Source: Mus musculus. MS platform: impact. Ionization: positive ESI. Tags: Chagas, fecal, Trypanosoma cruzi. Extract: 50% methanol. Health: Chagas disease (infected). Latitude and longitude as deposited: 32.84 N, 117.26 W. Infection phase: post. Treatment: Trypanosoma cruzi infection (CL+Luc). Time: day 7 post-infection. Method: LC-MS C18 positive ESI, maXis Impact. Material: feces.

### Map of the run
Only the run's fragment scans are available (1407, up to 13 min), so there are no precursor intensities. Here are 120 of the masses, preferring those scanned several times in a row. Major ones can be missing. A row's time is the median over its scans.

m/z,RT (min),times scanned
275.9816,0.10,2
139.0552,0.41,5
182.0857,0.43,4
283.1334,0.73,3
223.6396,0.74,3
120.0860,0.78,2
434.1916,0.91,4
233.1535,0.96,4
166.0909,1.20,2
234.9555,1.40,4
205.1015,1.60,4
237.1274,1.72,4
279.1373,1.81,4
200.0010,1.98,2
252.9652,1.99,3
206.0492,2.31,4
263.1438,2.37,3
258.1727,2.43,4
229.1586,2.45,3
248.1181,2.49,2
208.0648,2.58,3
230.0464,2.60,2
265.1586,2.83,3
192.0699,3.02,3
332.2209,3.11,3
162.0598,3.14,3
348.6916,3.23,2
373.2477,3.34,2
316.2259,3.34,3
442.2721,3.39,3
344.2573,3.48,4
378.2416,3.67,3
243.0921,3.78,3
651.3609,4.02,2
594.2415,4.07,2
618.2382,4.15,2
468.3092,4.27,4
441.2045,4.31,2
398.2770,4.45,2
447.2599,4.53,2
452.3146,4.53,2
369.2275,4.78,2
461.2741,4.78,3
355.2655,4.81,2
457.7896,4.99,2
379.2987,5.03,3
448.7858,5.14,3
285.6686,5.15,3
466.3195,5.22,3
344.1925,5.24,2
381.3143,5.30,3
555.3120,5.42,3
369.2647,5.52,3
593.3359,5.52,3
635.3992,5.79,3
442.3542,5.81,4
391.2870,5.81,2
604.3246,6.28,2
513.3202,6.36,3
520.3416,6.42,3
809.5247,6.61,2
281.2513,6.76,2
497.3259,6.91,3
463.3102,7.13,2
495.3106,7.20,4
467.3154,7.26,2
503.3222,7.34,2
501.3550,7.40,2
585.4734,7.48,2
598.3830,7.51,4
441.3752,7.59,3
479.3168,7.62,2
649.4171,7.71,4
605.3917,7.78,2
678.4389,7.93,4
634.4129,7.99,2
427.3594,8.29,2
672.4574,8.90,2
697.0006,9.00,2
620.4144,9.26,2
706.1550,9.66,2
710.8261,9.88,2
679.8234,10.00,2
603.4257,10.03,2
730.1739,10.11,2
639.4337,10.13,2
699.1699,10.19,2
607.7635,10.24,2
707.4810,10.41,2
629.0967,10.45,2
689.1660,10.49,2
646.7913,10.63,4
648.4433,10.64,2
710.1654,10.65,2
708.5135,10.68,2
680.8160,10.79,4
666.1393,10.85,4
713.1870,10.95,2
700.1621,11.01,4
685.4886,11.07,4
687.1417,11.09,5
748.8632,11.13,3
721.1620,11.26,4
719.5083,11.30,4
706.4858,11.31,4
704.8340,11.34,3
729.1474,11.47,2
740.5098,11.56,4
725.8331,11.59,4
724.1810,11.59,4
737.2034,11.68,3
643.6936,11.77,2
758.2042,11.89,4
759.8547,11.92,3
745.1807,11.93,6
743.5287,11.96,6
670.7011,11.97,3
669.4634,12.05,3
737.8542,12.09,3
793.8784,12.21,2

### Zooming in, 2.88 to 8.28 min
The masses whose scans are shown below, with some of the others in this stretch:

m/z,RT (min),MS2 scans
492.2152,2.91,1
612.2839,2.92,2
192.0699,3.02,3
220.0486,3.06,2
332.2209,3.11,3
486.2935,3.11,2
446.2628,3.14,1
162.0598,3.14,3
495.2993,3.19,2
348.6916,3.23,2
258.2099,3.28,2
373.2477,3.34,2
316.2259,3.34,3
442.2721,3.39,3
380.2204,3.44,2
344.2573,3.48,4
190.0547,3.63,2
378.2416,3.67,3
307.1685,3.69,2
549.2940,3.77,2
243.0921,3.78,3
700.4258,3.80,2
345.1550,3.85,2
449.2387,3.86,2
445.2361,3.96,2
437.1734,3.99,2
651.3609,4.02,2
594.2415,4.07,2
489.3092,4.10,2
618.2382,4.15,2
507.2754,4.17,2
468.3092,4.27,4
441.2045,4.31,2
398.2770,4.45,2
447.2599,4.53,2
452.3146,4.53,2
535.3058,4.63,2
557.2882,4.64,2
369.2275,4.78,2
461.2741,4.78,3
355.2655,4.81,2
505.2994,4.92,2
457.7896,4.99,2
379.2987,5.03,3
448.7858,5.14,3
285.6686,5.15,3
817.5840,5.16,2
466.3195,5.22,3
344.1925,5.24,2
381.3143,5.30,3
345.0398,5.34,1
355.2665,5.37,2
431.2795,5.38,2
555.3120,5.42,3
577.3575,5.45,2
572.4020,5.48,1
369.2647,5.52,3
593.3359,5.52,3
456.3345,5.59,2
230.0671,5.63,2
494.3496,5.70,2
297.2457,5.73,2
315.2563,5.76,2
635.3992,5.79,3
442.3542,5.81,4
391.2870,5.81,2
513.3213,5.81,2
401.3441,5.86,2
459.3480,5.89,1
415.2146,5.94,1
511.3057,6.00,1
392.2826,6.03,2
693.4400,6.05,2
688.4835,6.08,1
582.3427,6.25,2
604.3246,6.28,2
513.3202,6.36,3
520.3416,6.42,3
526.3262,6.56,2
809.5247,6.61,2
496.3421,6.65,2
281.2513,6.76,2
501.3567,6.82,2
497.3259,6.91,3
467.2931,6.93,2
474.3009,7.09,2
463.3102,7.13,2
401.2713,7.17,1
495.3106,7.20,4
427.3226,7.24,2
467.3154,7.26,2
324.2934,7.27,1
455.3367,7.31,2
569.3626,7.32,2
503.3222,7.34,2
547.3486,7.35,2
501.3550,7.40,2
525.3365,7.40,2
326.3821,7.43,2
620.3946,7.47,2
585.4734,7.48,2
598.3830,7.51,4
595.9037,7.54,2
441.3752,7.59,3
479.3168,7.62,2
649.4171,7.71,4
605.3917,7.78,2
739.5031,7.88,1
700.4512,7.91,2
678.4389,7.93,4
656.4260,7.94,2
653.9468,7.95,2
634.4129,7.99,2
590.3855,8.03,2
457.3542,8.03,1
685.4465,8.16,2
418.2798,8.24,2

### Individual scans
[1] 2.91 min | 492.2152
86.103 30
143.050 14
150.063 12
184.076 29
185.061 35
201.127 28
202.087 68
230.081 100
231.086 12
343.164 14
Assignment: C19H34N5O8S+; most likely C19H33N5O8S as [M+H]+. No structure assigned.
Annotated peaks: 143.050 C10H7O+; 202.087 C12H12NO2+
Ranked candidates for C19H33N5O8S [M+H]+: CSCCC(NC(=O)C(CC(C)C)NC(=O)C(CC(=O)O)NC(=O)C(N)CC(N)=O)C(=O)O (in silico) 8%; CCC(C)C(NC(=O)C(CC(=O)O)NC(=O)C(N)CC(N)=O)C(=O)NC(CCSC)C(=O)O (in silico) 5%; other 87%

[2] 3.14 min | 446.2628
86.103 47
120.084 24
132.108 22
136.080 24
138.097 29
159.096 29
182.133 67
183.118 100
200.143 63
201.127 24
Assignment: No confident formula. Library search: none.

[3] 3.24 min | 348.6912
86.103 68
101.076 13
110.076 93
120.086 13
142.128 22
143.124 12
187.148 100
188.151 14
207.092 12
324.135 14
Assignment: No confident formula. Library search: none.

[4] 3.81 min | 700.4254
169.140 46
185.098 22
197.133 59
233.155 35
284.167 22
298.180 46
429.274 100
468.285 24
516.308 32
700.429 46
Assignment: Ion formula probably C32H58N7O10+.
Annotated peaks: 185.098 C13H13O+; 197.133 C15H17+; 233.155 C15H21O2+; 516.308 C23H42N5O8+ (C9H16N2O2 lost); 700.429 precursor

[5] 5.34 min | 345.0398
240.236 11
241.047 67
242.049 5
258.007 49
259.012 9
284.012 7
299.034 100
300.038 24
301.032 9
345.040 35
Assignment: C16H13N2O3S2+; most likely C16H12N2O3S2 as [M+H]+. No structure assigned.
Annotated peaks: 258.007 C13H8NOS2+ (C3H5NO2 lost); 299.034 C15H11N2OS2+ (CH2O2 lost); 345.040 precursor
Ranked candidates for C16H12N2O3S2 [M+H]+: COc1ccc2c(ccc3nc(C4=NC(C(=O)O)CS4)sc32)c1 (in silico) 9%; O=C(O)C1CSC(C2=NC3=CC(C=c4cc(O)ccc4=C3)S2)=N1 3%; other 88%

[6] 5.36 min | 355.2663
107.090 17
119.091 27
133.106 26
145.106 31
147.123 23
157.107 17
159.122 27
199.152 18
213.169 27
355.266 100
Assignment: The ion is C24H35O2+. Some main peaks are unassigned, so the spectrum may be mixed.

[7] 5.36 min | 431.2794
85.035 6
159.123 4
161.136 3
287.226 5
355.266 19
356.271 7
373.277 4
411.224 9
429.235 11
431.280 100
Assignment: The ion is C24H40NaO5+.

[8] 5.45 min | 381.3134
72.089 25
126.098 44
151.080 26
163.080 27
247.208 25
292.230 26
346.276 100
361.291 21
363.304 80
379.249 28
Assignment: Ion formula probably C22H41N2O3+. This scan alone may not settle the call. Some main peaks are unassigned, so the spectrum may be mixed.

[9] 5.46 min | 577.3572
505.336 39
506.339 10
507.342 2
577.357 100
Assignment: C27H54NaO11+; most likely C27H54O11 as [M+Na]+. No structure assigned. Class: Organooxygen compounds. This ion alone may not settle the call.

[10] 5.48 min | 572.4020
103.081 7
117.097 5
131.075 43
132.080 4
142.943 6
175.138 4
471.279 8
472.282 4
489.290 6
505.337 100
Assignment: Elutes with scan 9, and the two masses fit one molecule, C27H54O11, as [M+Na]+ there and [M+NH4]+ here. So this ion is probably C27H58NO11+.
Annotated peaks: 471.279 C21H43O11+ (C6H15N lost); 505.337 C26H49O9+

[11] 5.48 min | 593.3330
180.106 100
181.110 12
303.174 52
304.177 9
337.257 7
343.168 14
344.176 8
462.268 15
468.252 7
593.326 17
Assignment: Appears at about the same time as scan 9, and the two masses fit one molecule, C27H54O11, as [M+Na]+ there and [M+K]+ here. From this scan alone: The ion is C33H45N4O6+.

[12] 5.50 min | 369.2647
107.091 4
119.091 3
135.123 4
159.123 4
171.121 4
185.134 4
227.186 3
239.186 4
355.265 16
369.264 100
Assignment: Ion formula probably C21H37O5+. This ion alone may not settle the call.

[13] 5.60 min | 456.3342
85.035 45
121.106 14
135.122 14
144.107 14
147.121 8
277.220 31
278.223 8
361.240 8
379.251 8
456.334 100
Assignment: Ion formula probably C25H46NO6+.

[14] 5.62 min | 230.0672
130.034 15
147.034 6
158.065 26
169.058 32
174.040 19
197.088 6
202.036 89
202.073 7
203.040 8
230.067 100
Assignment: Losses from the precursor: C2H4 to 202.036. Candidate ion formulas, none certain: C10H16NOS2+, score 0.42. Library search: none.

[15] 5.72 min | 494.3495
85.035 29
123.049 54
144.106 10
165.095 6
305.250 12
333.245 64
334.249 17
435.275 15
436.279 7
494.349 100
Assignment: Ion formula probably C28H48NO6+.

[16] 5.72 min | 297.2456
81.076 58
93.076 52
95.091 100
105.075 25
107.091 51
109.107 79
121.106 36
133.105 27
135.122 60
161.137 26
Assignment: Ion formula probably C18H33O3+. Some main peaks are unassigned, so the spectrum may be mixed.

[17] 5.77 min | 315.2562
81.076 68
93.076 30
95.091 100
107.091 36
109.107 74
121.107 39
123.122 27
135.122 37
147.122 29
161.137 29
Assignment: C18H35O4+; most likely C18H34O4 as [M+H]+. No structure assigned. Some main peaks are unassigned, so the spectrum may be mixed.

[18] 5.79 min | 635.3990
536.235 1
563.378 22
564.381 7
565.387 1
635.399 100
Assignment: C30H60NaO12+; most likely C30H60O12 as [M+Na]+. No structure assigned. This ion alone may not settle the call.

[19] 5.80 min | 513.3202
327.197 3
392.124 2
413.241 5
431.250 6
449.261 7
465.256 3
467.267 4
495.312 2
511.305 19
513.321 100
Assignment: Ion formula probably C29H46NaO6+. This scan alone may not settle the call.

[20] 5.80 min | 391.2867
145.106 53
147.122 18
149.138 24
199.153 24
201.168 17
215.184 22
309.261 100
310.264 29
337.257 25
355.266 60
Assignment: The ion is C24H39O4+. This scan alone may not settle the call.

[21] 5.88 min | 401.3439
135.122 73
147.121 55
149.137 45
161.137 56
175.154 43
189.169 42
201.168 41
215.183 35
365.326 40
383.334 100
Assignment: The ion is C27H45O2+. Some main peaks are unassigned, so the spectrum may be mixed.

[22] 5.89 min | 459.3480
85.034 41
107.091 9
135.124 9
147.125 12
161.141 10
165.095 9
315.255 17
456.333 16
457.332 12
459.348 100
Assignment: Ion formula probably C29H47O4+. This scan alone may not settle the call.

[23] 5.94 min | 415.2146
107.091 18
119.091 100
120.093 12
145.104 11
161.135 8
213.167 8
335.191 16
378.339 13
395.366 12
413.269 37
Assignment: Ion formula probably C24H31O6+.

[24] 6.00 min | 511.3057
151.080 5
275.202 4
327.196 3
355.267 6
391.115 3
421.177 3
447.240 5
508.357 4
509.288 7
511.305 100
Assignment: Ion formula probably C29H44NaO6+.

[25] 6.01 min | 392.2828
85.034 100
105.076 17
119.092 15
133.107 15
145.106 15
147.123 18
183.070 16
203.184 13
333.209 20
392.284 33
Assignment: Ion formula probably C23H38NO4+. This scan alone may not settle the call. Some main peaks are unassigned, so the spectrum may be mixed.

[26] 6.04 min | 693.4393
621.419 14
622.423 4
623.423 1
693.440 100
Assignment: C33H66NaO13+; most likely C33H66O13 as [M+Na]+. No structure assigned. This ion alone may not settle the call.

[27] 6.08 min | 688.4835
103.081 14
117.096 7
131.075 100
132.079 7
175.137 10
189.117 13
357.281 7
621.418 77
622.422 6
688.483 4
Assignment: Appears at about the same time as scan 26, and the two masses fit one molecule, C33H66O13, as [M+Na]+ there and [M+NH4]+ here. That would make the ion C33H70NO13+.
Annotated peaks: 357.281 C24H37O2+; 688.483 precursor

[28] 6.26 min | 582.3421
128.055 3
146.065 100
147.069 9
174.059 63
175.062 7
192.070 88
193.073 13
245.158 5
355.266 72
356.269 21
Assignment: The ion is C34H48NO7+. This scan alone may not settle the call.

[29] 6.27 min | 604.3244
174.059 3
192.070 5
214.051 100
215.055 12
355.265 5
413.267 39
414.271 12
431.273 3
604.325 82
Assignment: Ion formula probably C34H47NNaO7+.
Annotated peaks: 214.051 C12H8NO3+; 604.325 precursor
Ranked candidates for C34H47NO7 [M+Na]+: CC(CCC(=O)O)C1CCC2C3C(O)CC4CC(OC(=O)CC5C(=O)Nc6ccccc65)CCC4(C)C3CC(O)C12C (in silico) 23%; other 77%

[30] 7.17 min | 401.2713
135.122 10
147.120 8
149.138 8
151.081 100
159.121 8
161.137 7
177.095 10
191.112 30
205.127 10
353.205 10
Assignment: Ion formula probably C25H37O4+. Some main peaks are unassigned, so the spectrum may be mixed.

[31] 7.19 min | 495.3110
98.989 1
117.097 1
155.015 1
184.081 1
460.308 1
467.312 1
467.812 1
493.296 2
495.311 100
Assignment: Ion formula probably C26H43N2O7+. This scan alone may not settle the call.

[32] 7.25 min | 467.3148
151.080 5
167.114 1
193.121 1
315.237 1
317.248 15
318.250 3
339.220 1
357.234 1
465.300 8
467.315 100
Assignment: Ion formula probably C28H44NaO4+. This scan alone may not settle the call.

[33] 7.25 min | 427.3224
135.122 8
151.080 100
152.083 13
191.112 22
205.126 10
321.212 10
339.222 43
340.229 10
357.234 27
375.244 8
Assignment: C28H43O3+; most likely C28H42O3 as [M+H]+. No structure assigned. Some main peaks are unassigned, so the spectrum may be mixed.

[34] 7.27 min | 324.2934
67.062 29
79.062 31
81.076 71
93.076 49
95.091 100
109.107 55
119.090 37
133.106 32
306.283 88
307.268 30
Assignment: Ion formula probably C20H38NO2+. This scan alone may not settle the call. Some main peaks are unassigned, so the spectrum may be mixed.

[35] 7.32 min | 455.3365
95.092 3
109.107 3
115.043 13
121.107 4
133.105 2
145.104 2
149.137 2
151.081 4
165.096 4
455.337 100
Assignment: Ion formula probably C24H48NaO6+.

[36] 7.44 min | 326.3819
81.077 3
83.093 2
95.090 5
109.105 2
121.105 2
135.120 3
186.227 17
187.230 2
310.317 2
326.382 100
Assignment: Ion formula probably C22H48N+. This scan alone may not settle the call.

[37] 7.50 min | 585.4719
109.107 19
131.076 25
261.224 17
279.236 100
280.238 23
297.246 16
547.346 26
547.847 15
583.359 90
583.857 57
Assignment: Ion formula probably C34H65O7+. This scan alone may not settle the call. Some main peaks are unassigned, so the spectrum may be mixed.

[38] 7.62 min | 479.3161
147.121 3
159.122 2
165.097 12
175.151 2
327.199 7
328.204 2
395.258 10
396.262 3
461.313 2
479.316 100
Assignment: C29H44NaO4+; most likely C29H44O4 as [M+Na]+. No structure assigned.

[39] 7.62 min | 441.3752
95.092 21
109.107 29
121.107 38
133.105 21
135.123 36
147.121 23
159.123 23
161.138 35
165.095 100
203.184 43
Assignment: Ion formula probably C30H49O2+. Some main peaks are unassigned, so the spectrum may be mixed.

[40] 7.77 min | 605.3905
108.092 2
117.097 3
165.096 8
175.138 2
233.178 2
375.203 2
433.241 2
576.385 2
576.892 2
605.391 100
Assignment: No confident formula. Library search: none.

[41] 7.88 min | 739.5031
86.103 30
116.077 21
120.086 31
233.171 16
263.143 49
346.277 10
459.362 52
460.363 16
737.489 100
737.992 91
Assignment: The ion is C42H67N4O7+. This scan alone may not settle the call.

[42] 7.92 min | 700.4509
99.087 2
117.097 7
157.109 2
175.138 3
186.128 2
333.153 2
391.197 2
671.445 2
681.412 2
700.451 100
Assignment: No confident formula. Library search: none.

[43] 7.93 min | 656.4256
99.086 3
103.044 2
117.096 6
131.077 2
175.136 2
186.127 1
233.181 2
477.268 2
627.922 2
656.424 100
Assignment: No confident formula. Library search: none.

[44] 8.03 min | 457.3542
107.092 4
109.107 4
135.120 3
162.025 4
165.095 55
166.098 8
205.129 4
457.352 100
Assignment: Ion formula probably C26H49O6+. This scan alone may not settle the call.

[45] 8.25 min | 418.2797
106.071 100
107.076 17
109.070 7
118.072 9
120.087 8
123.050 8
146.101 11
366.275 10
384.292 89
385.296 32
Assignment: Losses from the precursor: H2S to 384.292. Candidate ion formulas, none certain: C25H40NO2S+, score 0.14. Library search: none.

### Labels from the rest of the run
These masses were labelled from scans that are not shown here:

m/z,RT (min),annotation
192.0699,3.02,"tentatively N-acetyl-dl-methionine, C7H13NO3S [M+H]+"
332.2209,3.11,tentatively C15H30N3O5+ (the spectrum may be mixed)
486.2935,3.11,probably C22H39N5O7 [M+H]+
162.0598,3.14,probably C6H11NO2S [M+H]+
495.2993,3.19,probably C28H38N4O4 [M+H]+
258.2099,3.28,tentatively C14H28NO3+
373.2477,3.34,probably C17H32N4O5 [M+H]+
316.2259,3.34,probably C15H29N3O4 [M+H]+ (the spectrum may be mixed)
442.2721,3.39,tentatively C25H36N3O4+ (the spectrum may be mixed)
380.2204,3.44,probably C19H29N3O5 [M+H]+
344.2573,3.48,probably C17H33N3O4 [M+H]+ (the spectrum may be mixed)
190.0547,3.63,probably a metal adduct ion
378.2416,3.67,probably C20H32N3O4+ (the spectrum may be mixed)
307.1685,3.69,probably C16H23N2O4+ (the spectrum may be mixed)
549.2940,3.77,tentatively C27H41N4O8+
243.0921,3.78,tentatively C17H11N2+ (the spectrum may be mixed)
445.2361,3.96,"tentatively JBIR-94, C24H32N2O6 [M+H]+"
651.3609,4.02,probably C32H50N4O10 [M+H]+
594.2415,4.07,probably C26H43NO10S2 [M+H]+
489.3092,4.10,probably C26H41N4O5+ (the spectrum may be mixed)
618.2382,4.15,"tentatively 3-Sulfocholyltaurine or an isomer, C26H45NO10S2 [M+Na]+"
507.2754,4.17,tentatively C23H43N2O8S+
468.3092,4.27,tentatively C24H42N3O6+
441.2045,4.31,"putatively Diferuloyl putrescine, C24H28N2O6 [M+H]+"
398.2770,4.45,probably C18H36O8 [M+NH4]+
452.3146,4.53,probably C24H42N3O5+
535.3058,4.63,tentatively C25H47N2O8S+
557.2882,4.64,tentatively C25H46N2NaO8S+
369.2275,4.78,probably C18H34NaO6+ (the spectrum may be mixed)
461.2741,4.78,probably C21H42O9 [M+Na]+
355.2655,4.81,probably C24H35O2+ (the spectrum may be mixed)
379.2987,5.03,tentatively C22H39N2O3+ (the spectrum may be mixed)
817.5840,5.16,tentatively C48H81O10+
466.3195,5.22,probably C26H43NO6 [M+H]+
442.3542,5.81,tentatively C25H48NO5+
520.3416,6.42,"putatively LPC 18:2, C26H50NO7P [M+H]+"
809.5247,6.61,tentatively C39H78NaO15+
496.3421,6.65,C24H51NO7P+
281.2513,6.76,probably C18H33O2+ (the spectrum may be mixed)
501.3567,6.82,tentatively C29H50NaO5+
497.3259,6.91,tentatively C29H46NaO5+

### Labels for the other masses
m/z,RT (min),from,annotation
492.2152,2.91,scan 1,probably C19H33N5O8S [M+H]+
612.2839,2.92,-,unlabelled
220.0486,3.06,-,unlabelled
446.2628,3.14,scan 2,unlabelled
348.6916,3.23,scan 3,unlabelled
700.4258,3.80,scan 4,tentatively C32H58N7O10+
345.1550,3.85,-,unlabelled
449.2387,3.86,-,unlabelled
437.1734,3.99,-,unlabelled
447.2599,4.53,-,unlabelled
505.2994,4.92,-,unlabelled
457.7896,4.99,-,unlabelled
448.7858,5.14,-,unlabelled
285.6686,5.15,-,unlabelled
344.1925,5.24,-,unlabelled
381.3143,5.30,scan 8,tentatively C22H41N2O3+ (the spectrum may be mixed)
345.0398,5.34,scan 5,probably C16H12N2O3S2 [M+H]+
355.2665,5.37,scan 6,probably C24H35O2+ (the spectrum may be mixed)
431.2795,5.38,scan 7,probably C24H40NaO5+
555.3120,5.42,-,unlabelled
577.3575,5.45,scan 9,probably C27H54O11 [M+Na]+
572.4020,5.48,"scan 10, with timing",probably [M+NH4]+ of the molecule that gives 577.3575 (C27H54O11)
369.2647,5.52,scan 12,tentatively C21H37O5+
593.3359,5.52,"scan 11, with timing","probably C33H45N4O6+, though it may just be [M+K]+ of the molecule that gives 577.3575 (C27H54O11)"
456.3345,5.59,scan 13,tentatively C25H46NO6+
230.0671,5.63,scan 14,unlabelled
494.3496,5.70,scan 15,tentatively C28H48NO6+
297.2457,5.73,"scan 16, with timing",probably [M+H-H2O]+ of the molecule that gives 315.2563 (C18H34O4)
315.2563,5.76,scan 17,probably C18H34O4 [M+H]+ (the spectrum may be mixed)
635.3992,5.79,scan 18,probably C30H60O12 [M+Na]+
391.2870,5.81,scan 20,probably C24H39O4+
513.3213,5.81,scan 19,tentatively C29H46NaO6+
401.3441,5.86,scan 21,probably C27H45O2+ (the spectrum may be mixed)
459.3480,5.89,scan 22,tentatively C29H47O4+
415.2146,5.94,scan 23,tentatively C24H31O6+
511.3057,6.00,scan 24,tentatively C29H44NaO6+
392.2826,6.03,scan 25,tentatively C23H38NO4+ (the spectrum may be mixed)
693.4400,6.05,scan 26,probably C33H66O13 [M+Na]+
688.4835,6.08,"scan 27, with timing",probably [M+NH4]+ of the molecule that gives 693.4400 (C33H66O13)
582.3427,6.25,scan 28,probably C34H48NO7+
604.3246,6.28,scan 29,tentatively C34H47NNaO7+
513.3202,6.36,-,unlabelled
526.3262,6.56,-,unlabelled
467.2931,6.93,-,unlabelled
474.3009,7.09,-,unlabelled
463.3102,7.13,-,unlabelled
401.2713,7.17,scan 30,tentatively C25H37O4+ (the spectrum may be mixed)
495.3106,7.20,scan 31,tentatively C26H43N2O7+
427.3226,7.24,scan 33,probably C28H42O3 [M+H]+ (the spectrum may be mixed)
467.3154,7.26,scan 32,tentatively C28H44NaO4+
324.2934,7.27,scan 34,tentatively C20H38NO2+ (the spectrum may be mixed)
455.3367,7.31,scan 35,tentatively C24H48NaO6+
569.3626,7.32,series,"probably an ethoxylated polymer, in a series with steps of C2H4O"
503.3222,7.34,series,"probably an ethoxylated polymer, in a series with steps of C2H4O"
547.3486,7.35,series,"probably an ethoxylated polymer, in a series with steps of C2H4O"
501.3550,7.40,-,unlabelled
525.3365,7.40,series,"probably an ethoxylated polymer, in a series with steps of C2H4O"
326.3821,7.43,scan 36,tentatively C22H48N+
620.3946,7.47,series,"probably an ethoxylated polymer, in a series with steps of C2H4O"
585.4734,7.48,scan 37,tentatively C34H65O7+ (the spectrum may be mixed)
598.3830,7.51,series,"probably an ethoxylated polymer, in a series with steps of C2H4O"
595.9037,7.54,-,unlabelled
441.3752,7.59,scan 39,tentatively C30H49O2+ (the spectrum may be mixed)
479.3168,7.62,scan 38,probably C29H44O4 [M+Na]+
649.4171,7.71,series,"probably an ethoxylated polymer, in a series with steps of C2H4O"
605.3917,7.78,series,"probably an ethoxylated polymer, in a series with steps of C2H4O"
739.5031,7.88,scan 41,probably C42H67N4O7+
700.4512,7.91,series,"probably an ethoxylated polymer, in a series with steps of C2H4O"
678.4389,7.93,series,"probably an ethoxylated polymer, in a series with steps of C2H4O"
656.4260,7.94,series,"probably an ethoxylated polymer, in a series with steps of C2H4O"
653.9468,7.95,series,"probably an ethoxylated polymer, in a series with steps of C2H4O"
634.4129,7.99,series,"probably an ethoxylated polymer, in a series with steps of C2H4O"
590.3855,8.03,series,"probably an ethoxylated polymer, in a series with steps of C2H4O"
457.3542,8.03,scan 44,tentatively C26H49O6+
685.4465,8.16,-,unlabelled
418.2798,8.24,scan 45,unlabelled

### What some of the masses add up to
- At 5.45 min, 2 masses probably come from one molecule, C27H54O11: 577.3575 [M+Na]+ and 572.4020 [M+NH4]+.
- At 5.76 min, 2 masses probably come from one molecule, C18H34O4: 315.2563 [M+H]+ and 297.2457 [M+H-H2O]+.
- At 6.05 min, 2 masses probably come from one molecule, C33H66O13: 693.4400 [M+Na]+ and 688.4835 [M+NH4]+.